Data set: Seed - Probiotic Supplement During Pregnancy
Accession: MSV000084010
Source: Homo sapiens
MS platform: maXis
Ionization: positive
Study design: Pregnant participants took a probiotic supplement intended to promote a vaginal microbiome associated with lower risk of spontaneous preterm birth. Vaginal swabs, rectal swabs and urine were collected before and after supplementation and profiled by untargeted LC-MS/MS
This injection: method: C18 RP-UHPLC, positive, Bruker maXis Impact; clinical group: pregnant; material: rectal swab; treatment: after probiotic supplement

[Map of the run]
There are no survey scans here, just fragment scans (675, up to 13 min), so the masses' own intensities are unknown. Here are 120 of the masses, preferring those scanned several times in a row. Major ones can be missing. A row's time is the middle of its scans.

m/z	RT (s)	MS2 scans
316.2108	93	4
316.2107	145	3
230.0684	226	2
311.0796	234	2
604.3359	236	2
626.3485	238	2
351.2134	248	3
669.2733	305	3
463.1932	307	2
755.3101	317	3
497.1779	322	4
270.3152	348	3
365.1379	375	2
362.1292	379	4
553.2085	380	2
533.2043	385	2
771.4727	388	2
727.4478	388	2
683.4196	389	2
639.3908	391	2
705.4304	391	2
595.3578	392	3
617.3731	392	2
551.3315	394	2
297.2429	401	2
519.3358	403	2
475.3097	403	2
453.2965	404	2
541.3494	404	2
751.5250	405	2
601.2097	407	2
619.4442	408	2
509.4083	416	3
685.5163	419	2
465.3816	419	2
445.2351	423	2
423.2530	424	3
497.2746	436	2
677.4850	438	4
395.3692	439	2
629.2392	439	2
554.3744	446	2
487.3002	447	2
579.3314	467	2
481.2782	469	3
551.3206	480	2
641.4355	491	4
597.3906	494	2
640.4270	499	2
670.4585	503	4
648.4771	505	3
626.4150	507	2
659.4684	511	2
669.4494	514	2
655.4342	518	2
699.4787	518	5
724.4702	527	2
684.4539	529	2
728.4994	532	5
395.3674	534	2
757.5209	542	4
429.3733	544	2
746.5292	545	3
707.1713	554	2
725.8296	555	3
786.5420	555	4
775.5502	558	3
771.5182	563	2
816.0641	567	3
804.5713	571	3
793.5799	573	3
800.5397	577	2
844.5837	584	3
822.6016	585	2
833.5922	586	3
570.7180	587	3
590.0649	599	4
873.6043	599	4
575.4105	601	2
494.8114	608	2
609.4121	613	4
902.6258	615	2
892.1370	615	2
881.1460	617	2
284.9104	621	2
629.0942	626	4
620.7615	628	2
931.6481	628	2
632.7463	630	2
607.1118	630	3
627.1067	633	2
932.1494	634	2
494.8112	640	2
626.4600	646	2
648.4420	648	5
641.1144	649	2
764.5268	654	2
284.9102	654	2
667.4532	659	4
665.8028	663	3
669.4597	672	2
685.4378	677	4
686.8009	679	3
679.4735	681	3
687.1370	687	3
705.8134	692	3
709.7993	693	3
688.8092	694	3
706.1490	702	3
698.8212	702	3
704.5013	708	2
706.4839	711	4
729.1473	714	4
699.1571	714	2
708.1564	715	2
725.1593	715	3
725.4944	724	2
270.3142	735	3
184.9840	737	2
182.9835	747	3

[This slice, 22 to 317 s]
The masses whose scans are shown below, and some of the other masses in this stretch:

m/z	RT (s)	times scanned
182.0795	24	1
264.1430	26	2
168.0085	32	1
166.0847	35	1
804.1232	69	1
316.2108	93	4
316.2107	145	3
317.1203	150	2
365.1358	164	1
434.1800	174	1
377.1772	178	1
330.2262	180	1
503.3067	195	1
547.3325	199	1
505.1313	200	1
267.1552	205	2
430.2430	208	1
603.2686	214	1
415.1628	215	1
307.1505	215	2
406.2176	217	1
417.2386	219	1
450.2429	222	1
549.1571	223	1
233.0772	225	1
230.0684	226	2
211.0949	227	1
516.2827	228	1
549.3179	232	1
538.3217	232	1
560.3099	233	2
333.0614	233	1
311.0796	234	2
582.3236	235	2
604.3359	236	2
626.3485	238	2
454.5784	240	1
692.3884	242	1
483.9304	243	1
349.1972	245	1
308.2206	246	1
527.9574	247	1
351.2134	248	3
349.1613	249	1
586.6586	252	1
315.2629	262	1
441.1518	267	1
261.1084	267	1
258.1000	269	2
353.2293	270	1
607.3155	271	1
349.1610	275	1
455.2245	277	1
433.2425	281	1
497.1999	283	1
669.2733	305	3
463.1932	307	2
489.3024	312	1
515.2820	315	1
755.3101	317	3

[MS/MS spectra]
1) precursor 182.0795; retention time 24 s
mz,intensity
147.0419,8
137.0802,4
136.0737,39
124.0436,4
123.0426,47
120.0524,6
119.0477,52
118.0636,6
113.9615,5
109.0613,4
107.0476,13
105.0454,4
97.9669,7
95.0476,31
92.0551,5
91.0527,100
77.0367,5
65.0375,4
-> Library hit: Tyrosine; C9H11NO3; [M+H]+; NC(Cc1ccc(O)cc1)C(=O)O.
Assigned peaks: 91.0527 C7H7+ benzyl/tropylium; 95.0476 C6H7O+ (piece *c1ccc(O)cc1); 107.0476 C7H7O+ hydroxybenzyl; 119.0477 C8H7O+ (loss of CH5NO2); 123.0426 C7H7O2+ (loss of C2H5NO)

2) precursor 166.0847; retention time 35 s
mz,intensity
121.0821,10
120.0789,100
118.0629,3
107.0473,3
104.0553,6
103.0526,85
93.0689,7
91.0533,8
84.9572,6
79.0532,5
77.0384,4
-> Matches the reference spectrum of Phenylalanine. Formula C9H11NO2, ion [M+H]+, structure NC(Cc1ccccc1)C(=O)O.
Assigned peaks: 79.0532 C6H7+ (piece *c1ccccc1); 91.0533 C7H7+ benzyl/tropylium; 93.0689 C7H9+ (piece *Cc1ccccc1); 103.0526 C8H7+ (loss of CH5NO2)

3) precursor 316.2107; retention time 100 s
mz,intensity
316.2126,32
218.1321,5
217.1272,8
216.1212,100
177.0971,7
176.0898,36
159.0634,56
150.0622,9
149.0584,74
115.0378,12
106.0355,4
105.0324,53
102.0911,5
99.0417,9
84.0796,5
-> Tentatively COC(=O)CCC(=O)OCCN1C(C)(C)CC(O)CC1(C)C or a related isomer (C16H29NO5, [M+H]+). Estimated probability 0.52.
Assigned peaks: 84.0796 C5H10N+; 102.0911 C5H12NO+; 105.0324 C7H5O+; 115.0378 C5H7O3+; 149.0584 C9H9O2+; 216.1212 C10H18NO4+ (loss of C6H12O); 316.2126 C16H30NO5+ (precursor)
Candidates for C16H29NO5 [M+H]+, with the chance of each: COC(=O)CCC(=O)OCCN1C(C)(C)CC(O)CC1(C)C (0.41); C=C(CC(=O)OC)OOCCN1C(C)(C)CC(O)CC1(C)C (0.07); COC(=O)CCC(=O)OCCN1C(C)(C)CCC(O)C1(C)C (0.05); something else (0.47)

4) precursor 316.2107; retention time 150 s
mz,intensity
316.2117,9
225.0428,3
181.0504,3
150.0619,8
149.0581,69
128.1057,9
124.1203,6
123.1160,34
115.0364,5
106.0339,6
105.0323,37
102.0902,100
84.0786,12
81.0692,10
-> Ion C16H30NO5+, likely [M+H]+ of C16H29NO5; structure open. Estimated probability 0.89.
Assigned peaks: 81.0692 C6H9+; 102.0902 C5H12NO+; 105.0323 C7H5O+; 123.1160 C9H15+ (loss of C7H15NO5); 128.1057 C7H14NO+ (loss of C9H16O4); 149.0581 C9H9O2+; 316.2117 C16H30NO5+ (precursor)
Candidates for C16H29NO5 [M+H]+, with the chance of each: COC(=O)CCC(=O)OCCN1C(C)(C)CC(O)CC1(C)C (0.21); COC(=O)CCC(=O)OC1CC(C)(C)N(CCO)C(C)(C)C1 (in silico) (0.06); something else (0.73)

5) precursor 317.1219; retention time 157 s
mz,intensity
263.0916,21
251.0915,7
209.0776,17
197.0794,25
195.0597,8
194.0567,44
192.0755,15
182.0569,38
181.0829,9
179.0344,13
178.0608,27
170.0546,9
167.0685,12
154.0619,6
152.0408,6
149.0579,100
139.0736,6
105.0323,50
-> Ion C14H21O8+, likely [M+H]+ of C14H20O8; structure open. This scan alone may not settle the call. Estimated probability 0.78.
Assigned peaks: 105.0323 C7H5O+; 197.0794 C10H13O4+ (loss of C4H8O4); 251.0915 C13H15O5+; 263.0916 C14H15O5+ (loss of 3 H2O)

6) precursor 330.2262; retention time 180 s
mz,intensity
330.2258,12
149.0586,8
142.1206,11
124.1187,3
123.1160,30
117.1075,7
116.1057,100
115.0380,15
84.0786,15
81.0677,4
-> Ion C17H32NO5+, likely [M+H]+ of C17H31NO5; structure open. Estimated probability 0.95.
Assigned peaks: 115.0380 C5H7O3+; 116.1057 C6H14NO+; 123.1160 C9H15+; 149.0586 C9H9O2+; 330.2258 C17H32NO5+ (precursor)
Candidates for C17H31NO5 [M+H]+, with the chance of each: COCCN1C(C)(C)CC(OC(=O)CCCC(=O)O)CC1(C)C (in silico) (0.09); COCCN1C(C)(C)CC(OC(=O)CCC(=O)OC)CC1(C)C (in silico) (0.06); something else (0.85)

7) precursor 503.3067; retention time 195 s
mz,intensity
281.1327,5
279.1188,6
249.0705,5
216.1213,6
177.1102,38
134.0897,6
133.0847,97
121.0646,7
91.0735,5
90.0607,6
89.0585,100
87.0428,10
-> undecaethylene glycol, C22H46O12, [M+H]+, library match (level 2). SMILES OCCOCCOCCOCCOCCOCCOCCOCCOCCOCCOCCO.
Assigned peaks: 87.0428 C4H7O2+; 89.0585 C4H9O2+ (piece *CCOCCO); 133.0847 C6H13O3+ (piece *CCOCCOCCO)

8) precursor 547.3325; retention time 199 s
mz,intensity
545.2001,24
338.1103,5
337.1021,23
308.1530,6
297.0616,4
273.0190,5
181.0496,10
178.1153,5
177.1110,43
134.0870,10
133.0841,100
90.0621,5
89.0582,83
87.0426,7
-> Composition C24H51O13+; not identified further. Estimated probability 1.00. Likely class: Organooxygen compounds.
Assigned peaks: 87.0426 C4H7O2+; 89.0582 C4H9O2+; 177.1110 C8H17O4+; 181.0496 C9H9O4+; 337.1021 C9H21O13+

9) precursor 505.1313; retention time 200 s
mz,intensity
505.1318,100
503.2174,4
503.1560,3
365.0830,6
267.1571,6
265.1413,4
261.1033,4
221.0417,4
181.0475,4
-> Best ion formula, uncertain: C22H26NaO12+.

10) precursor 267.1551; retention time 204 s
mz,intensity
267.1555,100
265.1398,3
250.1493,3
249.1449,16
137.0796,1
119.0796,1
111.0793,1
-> Tentatively Brassylic acid, O=C(O)CCCCCCCCCCCC(=O)O or a related isomer (C13H24O4, [M+Na]+). Estimated probability 0.54.
Assigned peaks: 137.0796 C5H13O4+ (loss of C8H11Na); 249.1449 C13H22NaO3+ (loss of H2O); 267.1555 C13H24NaO4+ (precursor)
Candidates for C13H24O4 [M+Na]+, with the chance of each: Brassylic acid, O=C(O)CCCCCCCCCCCC(=O)O (0.40); 7-Megastigmene-3,5,6,9-tetraol, CC(O)C=CC1(O)C(C)(C)CC(O)CC1(C)O (0.03); something else (0.57)

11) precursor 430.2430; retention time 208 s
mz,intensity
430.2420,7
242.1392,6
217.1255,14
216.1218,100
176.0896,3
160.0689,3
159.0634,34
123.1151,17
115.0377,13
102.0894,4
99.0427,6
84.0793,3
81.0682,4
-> [M+H]+ of C21H35NO8, probably COC(=O)CCC(=O)OCCN1C(C)(C)CC(OC(=O)CCC(=O)OC)CC1(C)C. Estimated probability 0.78.
Assigned peaks: 99.0427 C5H7O2+; 115.0377 C5H7O3+ (piece *C(=O)CCC(=O)OC); 123.1151 C9H15+; 216.1218 C10H18NO4+; 242.1392 C12H20NO4+ (loss of C9H16O4); 430.2420 C21H36NO8+ (precursor)
Candidates for C21H35NO8 [M+H]+, with the chance of each: COC(=O)CCC(=O)OCCN1C(C)(C)CC(OC(=O)CCC(=O)OC)CC1(C)C (0.78); something else (0.22)

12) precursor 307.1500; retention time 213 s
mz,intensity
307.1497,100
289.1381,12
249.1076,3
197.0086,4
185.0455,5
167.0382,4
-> Best ion formula, uncertain: C15H24NaO5+. This scan alone may not settle the call. Estimated probability 0.85.
Assigned peaks: 185.0455 C8H9O5+ (loss of C7H15Na); 249.1076 C12H18NaO4+ (loss of C3H6O); 289.1381 C15H22NaO4+ (loss of H2O); 307.1497 C15H24NaO5+ (precursor)

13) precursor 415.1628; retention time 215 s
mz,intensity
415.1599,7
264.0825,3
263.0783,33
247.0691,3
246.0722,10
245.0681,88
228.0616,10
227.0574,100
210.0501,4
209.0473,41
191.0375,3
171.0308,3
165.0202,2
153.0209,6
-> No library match. Tentative formulas, best first: C20H23N4O6+, score 0.17.

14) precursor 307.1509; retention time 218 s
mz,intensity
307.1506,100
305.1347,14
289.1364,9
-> Best ion formula, uncertain: C15H24NaO5+. This scan alone may not settle the call.

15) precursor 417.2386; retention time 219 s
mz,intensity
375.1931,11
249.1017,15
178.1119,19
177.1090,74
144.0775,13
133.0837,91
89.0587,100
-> Probably not a sample metabolite as such: magnesium adduct ion, MgC13H37N4O9+. Estimated probability 0.59.

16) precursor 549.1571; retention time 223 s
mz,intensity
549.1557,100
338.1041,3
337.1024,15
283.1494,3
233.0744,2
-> Tentatively COc1cc(C(=O)OCC2OC(Oc3cc(OC)c(OC)c(OC)c3)C(O)C(O)C2O)cc(OC)c1O or a related isomer (C24H30O13, [M+Na]+). This ion alone may not settle the call. Estimated probability 0.52.
Assigned peaks: 337.1024 C18H18NaO5+; 549.1557 C24H30NaO13+ (precursor)

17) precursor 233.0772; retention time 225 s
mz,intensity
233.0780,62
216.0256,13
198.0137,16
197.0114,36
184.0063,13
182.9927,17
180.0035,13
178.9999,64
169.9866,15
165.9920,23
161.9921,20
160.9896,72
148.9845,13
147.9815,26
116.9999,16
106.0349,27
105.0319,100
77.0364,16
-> [M+Na]+ of C11H14O4; best candidate, uncertain: 2-(2-Hydroxyethoxy)ethyl benzoate, O=C(OCCOCCO)c1ccccc1. Some main peaks are unassigned, so the spectrum may be mixed.

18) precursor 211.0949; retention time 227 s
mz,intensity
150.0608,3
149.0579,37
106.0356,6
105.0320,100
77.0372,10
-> Elutes with scan 17, and together they fit one molecule, C11H14O4, as [M+Na]+ there and [M+H]+ here. [M+H]+ of C11H14O4, probably 2-(2-Hydroxyethoxy)ethyl benzoate, O=C(OCCOCCO)c1ccccc1. Estimated probability 0.75. Likely class: Benzene and substituted derivatives.
Assigned peaks: 77.0372 C6H5+ phenyl; 105.0320 C7H5O+ benzoyl
Candidates for C11H14O4 [M+H]+, with the chance of each: 2-(2-Hydroxyethoxy)ethyl benzoate, O=C(OCCOCCO)c1ccccc1 (0.75); something else (0.25)

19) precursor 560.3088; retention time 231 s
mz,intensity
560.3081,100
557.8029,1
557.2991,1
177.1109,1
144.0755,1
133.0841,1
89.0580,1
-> Best ion formula, uncertain: C27H46NO11+. This scan alone may not settle the call.

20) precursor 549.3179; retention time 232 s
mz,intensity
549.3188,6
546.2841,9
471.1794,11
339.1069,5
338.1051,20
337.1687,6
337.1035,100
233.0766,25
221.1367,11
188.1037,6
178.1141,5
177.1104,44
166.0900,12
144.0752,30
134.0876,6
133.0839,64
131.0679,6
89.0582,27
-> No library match. No formula scored well. Low-mass fragments fit 144.0752 C5H10N3O2+, 89.0582 C4H9O2+. Possible markers: 89.0582 (polyethylene glycol unit).

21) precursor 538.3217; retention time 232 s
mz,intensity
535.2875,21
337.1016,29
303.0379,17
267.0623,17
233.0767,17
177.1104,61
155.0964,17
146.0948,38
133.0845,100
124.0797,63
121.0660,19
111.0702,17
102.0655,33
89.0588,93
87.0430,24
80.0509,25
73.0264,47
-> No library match. No formula scored well. Low-mass fragments fit 89.0588 C4H9O2+, 87.0430 C4H7O2+, 80.0509 C5H6N+. Possible markers: 89.0588 (polyethylene glycol unit).

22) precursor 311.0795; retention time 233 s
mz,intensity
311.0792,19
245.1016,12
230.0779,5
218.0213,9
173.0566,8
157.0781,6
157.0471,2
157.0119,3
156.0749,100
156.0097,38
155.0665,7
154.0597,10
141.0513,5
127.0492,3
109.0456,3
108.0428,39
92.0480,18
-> Composition C12H15N4O4S+; not identified further. This scan alone may not settle the call. Estimated probability 0.98.
Assigned peaks: 92.0480 C6H6N+; 154.0597 C6H8N3O2+ (loss of C6H7NO2S); 173.0566 C6H9N2O4+ (loss of C6H6N2S); 245.1016 C12H13N4O2+ (loss of H2O2S); 311.0792 C12H15N4O4S+ (precursor)

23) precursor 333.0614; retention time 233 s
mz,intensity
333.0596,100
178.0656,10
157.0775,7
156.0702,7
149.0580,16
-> Composition C12H14N4NaO4S+; not identified further. This ion alone may not settle the call.

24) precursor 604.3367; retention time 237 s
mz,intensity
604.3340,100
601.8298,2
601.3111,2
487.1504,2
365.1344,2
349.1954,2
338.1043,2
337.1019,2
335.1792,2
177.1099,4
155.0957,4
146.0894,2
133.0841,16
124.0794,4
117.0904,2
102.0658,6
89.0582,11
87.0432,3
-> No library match. No formula scored well. Low-mass fragments fit 89.0582 C4H9O2+, 87.0432 C4H7O2+. Possible markers: 89.0582 (polyethylene glycol unit).

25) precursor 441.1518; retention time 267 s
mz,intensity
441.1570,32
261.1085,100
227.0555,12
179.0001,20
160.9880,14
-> Best ion formula, uncertain: C17H31KNaO9+. This ion alone may not settle the call. Estimated probability 0.55.
Assigned peaks: 261.1085 C10H22KO5+ (loss of C7H9NaO4)

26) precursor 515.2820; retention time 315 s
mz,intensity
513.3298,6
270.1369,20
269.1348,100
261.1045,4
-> Best ion formula, uncertain: C24H44NaO10+. This ion alone may not settle the call. Estimated probability 0.68.

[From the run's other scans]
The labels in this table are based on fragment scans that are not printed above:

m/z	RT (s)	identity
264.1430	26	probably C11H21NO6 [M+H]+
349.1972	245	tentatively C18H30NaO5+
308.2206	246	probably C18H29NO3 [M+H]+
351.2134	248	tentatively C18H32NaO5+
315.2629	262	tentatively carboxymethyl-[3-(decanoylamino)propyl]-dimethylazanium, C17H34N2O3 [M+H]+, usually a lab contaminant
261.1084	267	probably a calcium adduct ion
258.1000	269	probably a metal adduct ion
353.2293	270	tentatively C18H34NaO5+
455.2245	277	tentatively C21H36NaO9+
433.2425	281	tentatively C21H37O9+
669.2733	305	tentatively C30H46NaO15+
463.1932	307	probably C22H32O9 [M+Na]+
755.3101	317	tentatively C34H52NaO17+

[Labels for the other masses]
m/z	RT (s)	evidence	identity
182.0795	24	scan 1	putatively Tyrosine, C9H11NO3 [M+H]+
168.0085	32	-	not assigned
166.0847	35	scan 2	putatively Phenylalanine, C9H11NO2 [M+H]+
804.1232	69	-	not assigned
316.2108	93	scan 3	tentatively COC(=O)CCC(=O)OCCN1C(C)(C)CC(O)CC1(C)C or an isomer, C16H29NO5 [M+H]+, usually a lab contaminant
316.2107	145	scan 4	probably C16H29NO5 [M+H]+
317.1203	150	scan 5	probably C14H20O8 [M+H]+
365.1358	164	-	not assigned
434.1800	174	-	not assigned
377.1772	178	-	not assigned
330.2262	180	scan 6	probably C17H31NO5 [M+H]+
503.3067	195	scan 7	putatively undecaethylene glycol, C22H46O12 [M+H]+, usually a lab contaminant
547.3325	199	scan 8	C24H51O13+
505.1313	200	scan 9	tentatively C22H26NaO12+
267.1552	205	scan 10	tentatively Brassylic acid or an isomer, C13H24O4 [M+Na]+, usually a lab contaminant
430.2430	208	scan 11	likely COC(=O)CCC(=O)OCCN1C(C)(C)CC(OC(=O)CCC(=O)OC)CC1(C)C, C21H35NO8 [M+H]+, usually a lab contaminant
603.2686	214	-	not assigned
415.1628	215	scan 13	not assigned
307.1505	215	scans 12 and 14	tentatively C15H24NaO5+
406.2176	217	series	probably an ethoxylated polymer, one of a series with steps of C2H4O
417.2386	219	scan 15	probably a magnesium adduct ion
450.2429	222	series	probably an ethoxylated polymer, one of a series with steps of C2H4O
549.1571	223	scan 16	tentatively COc1cc(C(=O)OCC2OC(Oc3cc(OC)c(OC)c(OC)c3)C(O)C(O)C2O)cc(OC)c1O or an isomer, C24H30O13 [M+Na]+
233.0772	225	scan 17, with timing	probably [M+Na]+ of the molecule that gives 211.0949 (likely 2-(2-Hydroxyethoxy)ethyl benzoate), usually a lab contaminant
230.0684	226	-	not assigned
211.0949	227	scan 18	likely 2-(2-Hydroxyethoxy)ethyl benzoate, C11H14O4 [M+H]+, usually a lab contaminant
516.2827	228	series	probably an ethoxylated polymer, one of a series with steps of C2H4O
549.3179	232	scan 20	not assigned
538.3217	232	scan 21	not assigned
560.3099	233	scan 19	tentatively C27H46NO11+, in a PEG-type series, so probably a contaminant
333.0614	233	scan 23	probably C12H14N4NaO4S+
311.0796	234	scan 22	probably C12H15N4O4S+
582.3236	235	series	probably an ethoxylated polymer, one of a series with steps of C2H4O
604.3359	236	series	probably an ethoxylated polymer, one of a series with steps of C2H4O
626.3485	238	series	probably an ethoxylated polymer, one of a series with steps of C2H4O
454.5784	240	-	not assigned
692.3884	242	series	probably an ethoxylated polymer, one of a series with steps of C2H4O
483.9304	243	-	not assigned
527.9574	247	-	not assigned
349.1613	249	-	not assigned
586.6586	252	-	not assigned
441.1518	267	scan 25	tentatively C17H31KNaO9+
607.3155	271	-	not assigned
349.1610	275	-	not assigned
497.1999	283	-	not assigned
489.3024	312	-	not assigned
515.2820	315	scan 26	tentatively C24H44NaO10+

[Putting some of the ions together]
- At 227 s, 2 masses probably come from one molecule, likely 2-(2-Hydroxyethoxy)ethyl benzoate (C11H14O4), usually a lab contaminant: 211.0949 [M+H]+ and 233.0772 [M+Na]+.